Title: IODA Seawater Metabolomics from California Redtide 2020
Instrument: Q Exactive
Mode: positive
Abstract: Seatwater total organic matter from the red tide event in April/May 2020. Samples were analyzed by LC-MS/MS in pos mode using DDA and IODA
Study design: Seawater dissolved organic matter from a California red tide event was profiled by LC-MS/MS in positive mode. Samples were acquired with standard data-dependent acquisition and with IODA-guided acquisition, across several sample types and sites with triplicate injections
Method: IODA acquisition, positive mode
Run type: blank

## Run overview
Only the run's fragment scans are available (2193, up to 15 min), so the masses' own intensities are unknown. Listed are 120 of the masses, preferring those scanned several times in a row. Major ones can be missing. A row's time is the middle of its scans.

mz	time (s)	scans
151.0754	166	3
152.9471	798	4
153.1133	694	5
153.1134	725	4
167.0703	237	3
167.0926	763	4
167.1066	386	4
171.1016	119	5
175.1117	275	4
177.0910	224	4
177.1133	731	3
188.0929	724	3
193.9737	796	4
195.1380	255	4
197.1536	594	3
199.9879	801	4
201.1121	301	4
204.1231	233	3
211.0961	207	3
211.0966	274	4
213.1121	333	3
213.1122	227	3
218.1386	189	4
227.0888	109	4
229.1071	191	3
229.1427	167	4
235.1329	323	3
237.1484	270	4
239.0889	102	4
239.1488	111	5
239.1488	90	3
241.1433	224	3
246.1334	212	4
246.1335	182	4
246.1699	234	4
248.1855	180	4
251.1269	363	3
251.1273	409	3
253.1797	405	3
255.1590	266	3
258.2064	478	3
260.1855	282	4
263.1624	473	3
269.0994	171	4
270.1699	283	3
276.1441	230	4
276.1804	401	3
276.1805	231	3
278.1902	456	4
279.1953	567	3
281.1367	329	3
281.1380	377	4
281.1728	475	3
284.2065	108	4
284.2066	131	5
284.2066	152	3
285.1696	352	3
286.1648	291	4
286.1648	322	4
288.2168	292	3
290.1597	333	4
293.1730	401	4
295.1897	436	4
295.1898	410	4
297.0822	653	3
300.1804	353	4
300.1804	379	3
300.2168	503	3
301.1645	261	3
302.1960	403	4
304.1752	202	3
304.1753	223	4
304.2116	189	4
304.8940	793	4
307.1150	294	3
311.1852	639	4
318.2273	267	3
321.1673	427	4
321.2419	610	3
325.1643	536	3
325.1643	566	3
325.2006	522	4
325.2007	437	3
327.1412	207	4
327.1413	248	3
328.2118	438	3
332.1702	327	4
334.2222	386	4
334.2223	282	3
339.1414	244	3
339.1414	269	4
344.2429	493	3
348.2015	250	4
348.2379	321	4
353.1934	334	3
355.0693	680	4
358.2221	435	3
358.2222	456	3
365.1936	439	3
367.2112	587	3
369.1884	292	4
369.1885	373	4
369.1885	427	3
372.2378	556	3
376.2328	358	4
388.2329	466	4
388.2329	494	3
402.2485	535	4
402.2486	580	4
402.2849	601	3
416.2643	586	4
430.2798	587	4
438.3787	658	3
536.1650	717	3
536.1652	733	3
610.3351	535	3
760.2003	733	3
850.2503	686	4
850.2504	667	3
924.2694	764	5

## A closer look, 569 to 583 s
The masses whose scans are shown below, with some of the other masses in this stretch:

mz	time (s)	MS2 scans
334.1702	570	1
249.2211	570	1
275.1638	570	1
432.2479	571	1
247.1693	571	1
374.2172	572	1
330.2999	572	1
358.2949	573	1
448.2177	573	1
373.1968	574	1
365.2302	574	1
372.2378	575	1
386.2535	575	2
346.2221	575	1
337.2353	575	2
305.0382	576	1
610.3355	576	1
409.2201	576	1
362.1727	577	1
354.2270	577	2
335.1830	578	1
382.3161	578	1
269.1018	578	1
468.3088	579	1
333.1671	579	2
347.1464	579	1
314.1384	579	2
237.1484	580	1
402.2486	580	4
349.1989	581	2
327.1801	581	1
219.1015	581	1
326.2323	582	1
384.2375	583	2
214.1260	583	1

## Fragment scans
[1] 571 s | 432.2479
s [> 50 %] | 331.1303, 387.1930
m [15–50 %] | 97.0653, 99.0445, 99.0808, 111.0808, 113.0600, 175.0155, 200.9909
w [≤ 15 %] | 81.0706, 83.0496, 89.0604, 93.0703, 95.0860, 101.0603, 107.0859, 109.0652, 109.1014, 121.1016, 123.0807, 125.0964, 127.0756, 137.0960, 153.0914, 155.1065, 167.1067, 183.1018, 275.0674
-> Mass differences fit C2H7N to 387.1930. By mass alone: 109.1014 C8H13+, 107.0859 C8H11+, 101.0603 C5H9O2+, 95.0860 C7H11+, 93.0703 C7H9+, 89.0604 C4H9O2+, 81.0706 C6H9+. Formula candidates: C23H34N3O5+, score 0.08.

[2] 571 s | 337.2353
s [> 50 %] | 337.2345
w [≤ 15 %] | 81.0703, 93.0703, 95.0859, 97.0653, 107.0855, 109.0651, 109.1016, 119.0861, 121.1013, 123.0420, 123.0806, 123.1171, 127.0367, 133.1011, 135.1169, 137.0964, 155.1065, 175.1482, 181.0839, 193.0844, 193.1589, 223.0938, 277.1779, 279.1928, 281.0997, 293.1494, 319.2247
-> C18H34NaO4+; most likely C18H34O4 as [M+Na]+. No structure assigned. Confidence 0.72.
Assigned peaks:
  337.2345 C18H34NaO4+ precursor
  319.2247 C18H32NaO3+
  279.1928 C15H28NaO3+
  277.1779 C15H26NaO3+
  223.0938 C10H16NaO4+
  193.1589 C13H21O+
  193.0844 C9H14NaO3+
  181.0839 C8H14NaO3+
  175.1482 C13H19+
  155.1065 C9H15O2+
  135.1169 C10H15+
  133.1011 C10H13+
  127.0367 C4H8NaO3+
  123.1171 C9H15+
  123.0420 C5H8NaO2+
  119.0861 C9H11+
  109.1016 C8H13+
  109.0651 C7H9O+
  107.0855 C8H11+
  97.0653 C6H9O+
  95.0859 C7H11+
  93.0703 C7H9+
  81.0703 C6H9+

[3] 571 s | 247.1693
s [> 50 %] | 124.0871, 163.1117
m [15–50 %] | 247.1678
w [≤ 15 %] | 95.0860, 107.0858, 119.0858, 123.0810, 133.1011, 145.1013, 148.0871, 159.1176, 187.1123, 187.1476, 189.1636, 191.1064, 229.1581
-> The ion is C16H23O2+.

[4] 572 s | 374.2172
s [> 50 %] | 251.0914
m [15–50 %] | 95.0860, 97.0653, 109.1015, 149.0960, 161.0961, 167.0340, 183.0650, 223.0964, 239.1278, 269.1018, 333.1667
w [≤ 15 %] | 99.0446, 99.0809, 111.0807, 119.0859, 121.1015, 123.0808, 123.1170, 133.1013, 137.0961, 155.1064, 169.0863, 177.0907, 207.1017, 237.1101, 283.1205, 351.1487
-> C18H32NO7+; most likely C18H28O7 as [M+NH4]+. No structure assigned. Confidence 0.83.
Assigned peaks:
  239.1278 C13H19O4+
  183.0650 C9H11O4+
  177.0907 C11H13O2+
  169.0863 C9H13O3+
  167.0340 C8H7O4+
  161.0961 C11H13O+
  155.1064 C9H15O2+
  149.0960 C10H13O+
  133.1013 C10H13+
  123.1170 C9H15+
  119.0859 C9H11+
  111.0807 C7H11O+
  109.1015 C8H13+
  99.0809 C6H11O+
  99.0446 C5H7O2+
  97.0653 C6H9O+
  95.0860 C7H11+

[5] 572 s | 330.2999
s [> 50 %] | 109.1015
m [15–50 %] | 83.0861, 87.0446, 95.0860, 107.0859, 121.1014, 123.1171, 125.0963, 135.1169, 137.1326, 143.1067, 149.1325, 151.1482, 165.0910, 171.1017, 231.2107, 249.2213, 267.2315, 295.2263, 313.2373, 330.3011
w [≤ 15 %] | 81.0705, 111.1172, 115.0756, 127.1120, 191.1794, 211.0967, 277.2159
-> Formula candidates: C19H40NO3+, score 0.74. Assuming C19H40NO3+: assigned product ions: 267.2315 C17H31O2+, 249.2213 C17H29O+, 231.2107 C17H27+, 171.1017 C9H15O3+, 151.1482 C11H19+, 149.1325 C11H17+, 143.1067 C8H15O2+, 137.1326 C10H17+, 135.1169 C10H15+, 127.1120 C8H15O+, 125.0963 C8H13O+, 123.1171 C9H15+, 115.0756 C6H11O2+, 111.1172 C8H15+, 109.1015 C8H13+, 107.0859 C8H11+, 95.0860 C7H11+, 87.0446 C4H7O2+, 83.0861 C6H11+, 81.0705 C6H9+.

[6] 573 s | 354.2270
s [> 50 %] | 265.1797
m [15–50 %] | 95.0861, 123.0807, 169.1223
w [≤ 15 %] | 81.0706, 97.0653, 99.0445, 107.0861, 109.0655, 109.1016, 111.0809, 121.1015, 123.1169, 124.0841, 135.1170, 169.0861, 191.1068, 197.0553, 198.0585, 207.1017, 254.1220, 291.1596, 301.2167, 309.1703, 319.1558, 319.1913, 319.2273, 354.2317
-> Tentative composition C19H32NO5+. Confidence 0.81.
Assigned peaks:
  354.2317 C19H32NO5+ precursor
  319.1913 C19H27O4+
  309.1703 C17H25O5+
  291.1596 C17H23O4+
  265.1797 C16H25O3+
  207.1017 C12H15O3+
  191.1068 C12H15O2+
  169.1223 C10H17O2+
  169.0861 C9H13O3+
  135.1170 C10H15+
  123.1169 C9H15+
  111.0809 C7H11O+
  109.1016 C8H13+
  109.0655 C7H9O+
  107.0861 C8H11+
  99.0445 C5H7O2+
  97.0653 C6H9O+
  95.0861 C7H11+
  81.0706 C6H9+

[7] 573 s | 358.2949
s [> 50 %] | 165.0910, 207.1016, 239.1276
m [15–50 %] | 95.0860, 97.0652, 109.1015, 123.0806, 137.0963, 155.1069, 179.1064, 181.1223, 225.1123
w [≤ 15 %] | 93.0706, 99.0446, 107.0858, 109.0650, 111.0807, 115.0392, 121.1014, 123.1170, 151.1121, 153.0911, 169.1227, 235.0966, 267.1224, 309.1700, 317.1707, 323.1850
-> Tentative composition C20H40NO4+. Confidence 0.70.
Assigned peaks:
  181.1223 C11H17O2+
  179.1064 C11H15O2+
  169.1227 C10H17O2+
  165.0910 C10H13O2+
  155.1069 C9H15O2+
  153.0911 C9H13O2+
  151.1121 C10H15O+
  123.1170 C9H15+
  115.0392 C5H7O3+
  111.0807 C7H11O+
  109.1015 C8H13+
  109.0650 C7H9O+
  107.0858 C8H11+
  99.0446 C5H7O2+
  97.0652 C6H9O+
  95.0860 C7H11+
  93.0706 C7H9+

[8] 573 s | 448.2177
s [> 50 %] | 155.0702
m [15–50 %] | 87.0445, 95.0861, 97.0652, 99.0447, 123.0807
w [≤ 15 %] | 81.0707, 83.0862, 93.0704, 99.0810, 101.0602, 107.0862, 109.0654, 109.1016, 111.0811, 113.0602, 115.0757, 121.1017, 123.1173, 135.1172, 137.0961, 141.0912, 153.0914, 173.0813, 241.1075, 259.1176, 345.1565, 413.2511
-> Formula candidates: C20H34NO10+, score 0.77. Assuming C20H34NO10+: fragments: 345.1565 C16H25O8+, 259.1176 C12H19O6+, 241.1075 C12H17O5+, 173.0813 C8H13O4+, 155.0702 C8H11O3+, 153.0914 C9H13O2+, 141.0912 C8H13O2+, 135.1172 C10H15+, 123.1173 C9H15+, 115.0757 C6H11O2+, 113.0602 C6H9O2+, 111.0811 C7H11O+, 109.1016 C8H13+, 109.0654 C7H9O+, 107.0862 C8H11+, 101.0602 C5H9O2+, 99.0810 C6H11O+, 99.0447 C5H7O2+, 97.0652 C6H9O+, 95.0861 C7H11+, 93.0704 C7H9+, 87.0445 C4H7O2+, 83.0862 C6H11+, 81.0707 C6H9+.

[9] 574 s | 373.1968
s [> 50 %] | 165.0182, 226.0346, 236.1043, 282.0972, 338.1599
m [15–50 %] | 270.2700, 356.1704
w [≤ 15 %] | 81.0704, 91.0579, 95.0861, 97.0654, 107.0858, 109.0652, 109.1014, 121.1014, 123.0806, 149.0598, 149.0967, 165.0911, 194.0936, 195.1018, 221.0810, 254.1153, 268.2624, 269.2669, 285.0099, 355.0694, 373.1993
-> Mass differences fit NH3 to 356.1704, H2O + NH3 to 338.1599. By mass alone: 109.1014 C8H13+, 107.0858 C8H11+, 97.0654 C6H9O+, 95.0861 C7H11+, 81.0704 C6H9+.

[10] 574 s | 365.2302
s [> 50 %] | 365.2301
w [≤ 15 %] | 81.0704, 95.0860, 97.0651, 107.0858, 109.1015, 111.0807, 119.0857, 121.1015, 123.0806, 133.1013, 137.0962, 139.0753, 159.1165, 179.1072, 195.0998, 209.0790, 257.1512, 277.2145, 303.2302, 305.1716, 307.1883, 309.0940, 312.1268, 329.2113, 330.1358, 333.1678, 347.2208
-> Tentative composition C19H34NaO5+. Confidence 0.56.
Assigned peaks:
  365.2301 C19H34NaO5+ precursor
  347.2208 C19H32NaO4+
  307.1883 C16H28NaO4+
  305.1716 C16H26NaO4+
  303.2302 C18H32NaO2+
  277.2145 C16H30NaO2+
  209.0790 C9H14NaO4+
  195.0998 C9H16NaO3+
  179.1072 C11H15O2+
  159.1165 C12H15+
  139.0753 C8H11O2+
  133.1013 C10H13+
  119.0857 C9H11+
  111.0807 C7H11O+
  109.1015 C8H13+
  107.0858 C8H11+
  97.0651 C6H9O+
  95.0860 C7H11+
  81.0704 C6H9+

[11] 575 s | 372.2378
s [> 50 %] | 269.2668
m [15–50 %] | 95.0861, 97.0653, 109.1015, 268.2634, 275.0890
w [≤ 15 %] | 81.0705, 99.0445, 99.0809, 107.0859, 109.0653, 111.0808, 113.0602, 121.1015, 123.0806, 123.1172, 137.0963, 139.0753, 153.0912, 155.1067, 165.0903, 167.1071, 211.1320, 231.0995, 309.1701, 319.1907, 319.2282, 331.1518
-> Tentative composition C19H34NO6+. Some main peaks are unassigned, so the spectrum may be mixed.

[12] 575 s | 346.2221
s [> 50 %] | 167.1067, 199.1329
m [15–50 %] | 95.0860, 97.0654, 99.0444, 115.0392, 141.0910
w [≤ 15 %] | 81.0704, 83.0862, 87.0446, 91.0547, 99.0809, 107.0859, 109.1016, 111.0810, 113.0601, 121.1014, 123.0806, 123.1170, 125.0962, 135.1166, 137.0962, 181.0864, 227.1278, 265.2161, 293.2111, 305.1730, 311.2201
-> C17H32NO6+; most likely C17H28O6 as [M+NH4]+. No structure assigned. Confidence 0.78.
Assigned peaks:
  227.1278 C12H19O4+
  199.1329 C11H19O3+
  181.0864 C10H13O3+
  167.1067 C10H15O2+
  141.0910 C8H13O2+
  135.1166 C10H15+
  125.0962 C8H13O+
  123.1170 C9H15+
  115.0392 C5H7O3+
  113.0601 C6H9O2+
  111.0810 C7H11O+
  109.1016 C8H13+
  107.0859 C8H11+
  99.0809 C6H11O+
  99.0444 C5H7O2+
  97.0654 C6H9O+
  95.0860 C7H11+
  91.0547 C7H7+
  87.0446 C4H7O2+
  83.0862 C6H11+
  81.0704 C6H9+

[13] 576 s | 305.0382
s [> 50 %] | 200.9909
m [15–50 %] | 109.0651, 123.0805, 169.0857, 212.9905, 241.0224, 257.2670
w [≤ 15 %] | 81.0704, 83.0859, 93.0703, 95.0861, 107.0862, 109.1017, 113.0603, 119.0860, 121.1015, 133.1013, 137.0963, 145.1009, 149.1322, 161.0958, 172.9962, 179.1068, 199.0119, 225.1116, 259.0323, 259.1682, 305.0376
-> Tentative composition C12H18BrO4+. Confidence 0.80.
Assigned peaks:
  305.0376 C12H18BrO4+ precursor
  259.0323 C11H16BrO2+
  241.0224 C11H14BrO+
  225.1116 C12H17O4+
  212.9905 C9H10BrO+
  200.9909 C8H10BrO+
  199.0119 C9H12Br+
  179.1068 C11H15O2+
  172.9962 C7H10Br+
  169.0857 C9H13O3+
  161.0958 C11H13O+
  149.1322 C11H17+
  145.1009 C11H13+
  133.1013 C10H13+
  119.0860 C9H11+
  113.0603 C6H9O2+
  109.1017 C8H13+
  109.0651 C7H9O+
  107.0862 C8H11+
  95.0861 C7H11+
  93.0703 C7H9+
  83.0859 C6H11+
  81.0704 C6H9+

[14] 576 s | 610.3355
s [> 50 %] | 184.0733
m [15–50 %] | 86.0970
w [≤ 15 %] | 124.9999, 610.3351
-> A weak lead: PS 22:1;O, C28H52NO11P, [M+H]+. A better scan would help confirm this. Confidence 0.64.
Assigned peaks:
  610.3351 C28H53NO11P+ precursor
  184.0733 C5H15NO4P+
  124.9999 C2H6O4P+
  86.0970 C5H12N+

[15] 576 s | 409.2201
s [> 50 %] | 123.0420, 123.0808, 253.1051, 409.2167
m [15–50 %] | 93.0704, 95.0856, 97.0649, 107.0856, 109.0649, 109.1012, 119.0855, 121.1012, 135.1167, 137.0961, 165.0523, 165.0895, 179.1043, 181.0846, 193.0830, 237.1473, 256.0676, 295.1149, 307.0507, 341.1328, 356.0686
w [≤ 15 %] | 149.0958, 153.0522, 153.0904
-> C20H34NaO7+; most likely C20H34O7 as [M+Na]+. No structure assigned. Confidence 0.83.
Assigned peaks:
  409.2167 C20H34NaO7+ precursor
  295.1149 C13H20NaO6+
  253.1051 C11H18NaO5+
  237.1473 C12H22NaO3+
  193.0830 C9H14NaO3+
  181.0846 C8H14NaO3+
  179.1043 C9H16NaO2+
  165.0895 C8H14NaO2+
  165.0523 C7H10NaO3+
  153.0522 C6H10NaO3+
  149.0958 C10H13O+
  135.1167 C10H15+
  123.0420 C5H8NaO2+
  119.0855 C9H11+
  109.1012 C8H13+
  109.0649 C7H9O+
  107.0856 C8H11+
  97.0649 C6H9O+
  95.0856 C7H11+
  93.0704 C7H9+

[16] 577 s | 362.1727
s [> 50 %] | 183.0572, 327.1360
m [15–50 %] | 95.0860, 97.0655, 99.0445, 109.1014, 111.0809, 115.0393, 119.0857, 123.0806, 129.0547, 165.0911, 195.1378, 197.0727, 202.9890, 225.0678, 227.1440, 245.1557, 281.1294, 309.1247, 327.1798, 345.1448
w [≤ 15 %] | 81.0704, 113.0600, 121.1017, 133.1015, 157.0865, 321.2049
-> C17H29ClNO5+; most likely C17H25ClO5 as [M+NH4]+. No structure assigned. Confidence 0.84.
Assigned peaks:
  327.1360 C17H24ClO4+
  309.1247 C17H22ClO3+
  281.1294 C16H22ClO2+
  245.1557 C16H21O2+
  227.1440 C16H19O+
  197.0727 C11H14ClO+
  195.1378 C12H19O2+
  183.0572 C10H12ClO+
  165.0911 C10H13O2+
  157.0865 C8H13O3+
  133.1015 C10H13+
  129.0547 C6H9O3+
  119.0857 C9H11+
  115.0393 C5H7O3+
  113.0600 C6H9O2+
  111.0809 C7H11O+
  109.1014 C8H13+
  99.0445 C5H7O2+
  97.0655 C6H9O+
  95.0860 C7H11+
  81.0704 C6H9+

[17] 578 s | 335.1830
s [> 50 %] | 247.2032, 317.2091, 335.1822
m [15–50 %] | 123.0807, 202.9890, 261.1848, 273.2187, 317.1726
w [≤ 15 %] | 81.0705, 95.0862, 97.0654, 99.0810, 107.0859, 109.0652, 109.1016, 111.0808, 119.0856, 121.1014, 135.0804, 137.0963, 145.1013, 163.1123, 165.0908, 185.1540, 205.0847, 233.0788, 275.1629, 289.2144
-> C17H28NaO5+; most likely C17H28O5 as [M+Na]+. No structure assigned. Confidence 0.84.
Assigned peaks:
  335.1822 C17H28NaO5+ precursor
  317.1726 C17H26NaO4+
  275.1629 C15H24NaO3+
  247.2032 C15H28NaO+
  233.0788 C11H14NaO4+
  205.0847 C10H14NaO3+
  185.1540 C11H21O2+
  165.0908 C10H13O2+
  163.1123 C11H15O+
  145.1013 C11H13+
  135.0804 C9H11O+
  119.0856 C9H11+
  111.0808 C7H11O+
  109.1016 C8H13+
  109.0652 C7H9O+
  107.0859 C8H11+
  99.0810 C6H11O+
  97.0654 C6H9O+
  95.0862 C7H11+
  81.0705 C6H9+

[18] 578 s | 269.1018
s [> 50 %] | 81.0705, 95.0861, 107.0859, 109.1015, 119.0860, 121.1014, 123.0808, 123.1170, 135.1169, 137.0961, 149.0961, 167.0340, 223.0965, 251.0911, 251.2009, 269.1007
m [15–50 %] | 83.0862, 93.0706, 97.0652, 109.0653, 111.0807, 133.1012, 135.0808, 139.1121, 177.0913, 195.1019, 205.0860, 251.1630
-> Mass differences fit H2O to 251.0911, CH2O2 to 223.0965, C2H2O3 to 195.1019, C6H8O6 to 93.0706. By mass alone: 135.1169 C10H15+, 133.1012 C10H13+, 123.1170 C9H15+, 119.0860 C9H11+, 109.1015 C8H13+, 107.0859 C8H11+, 95.0861 C7H11+, 93.0706 C7H9+, 83.0862 C6H11+, 81.0705 C6H9+.

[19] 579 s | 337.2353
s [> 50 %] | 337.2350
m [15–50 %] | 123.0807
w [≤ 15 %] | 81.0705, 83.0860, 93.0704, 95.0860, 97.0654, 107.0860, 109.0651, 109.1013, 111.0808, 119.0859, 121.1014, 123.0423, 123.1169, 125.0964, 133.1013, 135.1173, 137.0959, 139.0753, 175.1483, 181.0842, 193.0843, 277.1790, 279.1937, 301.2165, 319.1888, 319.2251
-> Mass differences fit H2O to 319.2251, 2 H2O to 301.2165. Formula candidates: C20H33O4+, score 0.79; C18H34NaO4+, score 0.11. Assuming C20H33O4+: fragment formulas: 301.2165 C20H29O2+, 277.1790 C17H25O3+, 175.1483 C13H19+, 139.0753 C8H11O2+, 135.1173 C10H15+, 133.1013 C10H13+, 125.0964 C8H13O+, 123.1169 C9H15+, 119.0859 C9H11+, 111.0808 C7H11O+, 109.1013 C8H13+, 109.0651 C7H9O+, 107.0860 C8H11+, 97.0654 C6H9O+, 95.0860 C7H11+, 93.0704 C7H9+, 83.0860 C6H11+, 81.0705 C6H9+. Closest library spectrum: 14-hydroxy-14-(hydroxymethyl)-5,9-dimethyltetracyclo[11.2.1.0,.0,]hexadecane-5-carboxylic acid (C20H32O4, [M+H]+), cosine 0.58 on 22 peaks; too weak to name it. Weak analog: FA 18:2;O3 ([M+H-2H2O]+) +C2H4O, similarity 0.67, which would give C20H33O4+.

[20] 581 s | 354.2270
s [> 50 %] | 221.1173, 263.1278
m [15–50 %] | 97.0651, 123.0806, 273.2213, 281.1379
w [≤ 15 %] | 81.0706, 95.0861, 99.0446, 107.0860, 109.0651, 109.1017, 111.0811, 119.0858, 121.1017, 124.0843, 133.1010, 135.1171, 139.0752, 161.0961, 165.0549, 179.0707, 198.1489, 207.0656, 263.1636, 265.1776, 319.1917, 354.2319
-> Tentative composition C19H32NO5+. Confidence 0.57.
Assigned peaks:
  354.2319 C19H32NO5+ precursor
  319.1917 C19H27O4+
  281.1379 C15H21O5+
  263.1636 C16H23O3+
  221.1173 C13H17O3+
  198.1489 C11H20NO2+
  179.0707 C10H11O3+
  165.0549 C9H9O3+
  161.0961 C11H13O+
  139.0752 C8H11O2+
  135.1171 C10H15+
  133.1010 C10H13+
  119.0858 C9H11+
  111.0811 C7H11O+
  109.1017 C8H13+
  109.0651 C7H9O+
  107.0860 C8H11+
  99.0446 C5H7O2+
  97.0651 C6H9O+
  95.0861 C7H11+
  81.0706 C6H9+

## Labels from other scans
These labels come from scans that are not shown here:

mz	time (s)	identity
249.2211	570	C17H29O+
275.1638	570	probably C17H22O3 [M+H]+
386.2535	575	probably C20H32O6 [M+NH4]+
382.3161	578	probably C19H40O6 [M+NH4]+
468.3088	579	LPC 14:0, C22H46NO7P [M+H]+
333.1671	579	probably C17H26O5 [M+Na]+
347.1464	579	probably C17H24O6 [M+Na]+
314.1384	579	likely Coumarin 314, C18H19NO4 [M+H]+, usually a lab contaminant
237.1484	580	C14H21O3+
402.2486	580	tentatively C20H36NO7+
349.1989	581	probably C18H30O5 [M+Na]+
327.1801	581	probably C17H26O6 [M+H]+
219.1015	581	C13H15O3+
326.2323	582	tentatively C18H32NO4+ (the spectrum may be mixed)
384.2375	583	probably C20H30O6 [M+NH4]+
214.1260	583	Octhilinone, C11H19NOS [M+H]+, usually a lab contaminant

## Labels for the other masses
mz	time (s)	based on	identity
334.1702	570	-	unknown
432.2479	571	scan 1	unknown
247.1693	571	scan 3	probably C16H23O2+
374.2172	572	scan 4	probably C18H28O7 [M+NH4]+
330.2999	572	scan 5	unknown
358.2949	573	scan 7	tentatively C20H40NO4+
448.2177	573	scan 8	unknown
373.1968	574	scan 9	unknown
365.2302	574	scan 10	tentatively C19H34NaO5+
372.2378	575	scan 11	tentatively C19H34NO6+ (the spectrum may be mixed)
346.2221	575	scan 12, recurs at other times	probably C17H28O6 [M+NH4]+ (perhaps background, or a peak's tail)
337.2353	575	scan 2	probably C18H34O4 [M+Na]+
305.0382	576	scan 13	tentatively C12H18BrO4+
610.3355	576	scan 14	tentatively PS 22:1;O, C28H52NO11P [M+H]+
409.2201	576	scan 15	probably C20H34O7 [M+Na]+
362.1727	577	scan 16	probably C17H25ClO5 [M+NH4]+
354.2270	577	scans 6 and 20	tentatively C19H32NO5+
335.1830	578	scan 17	probably C17H28O5 [M+Na]+
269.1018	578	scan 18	unknown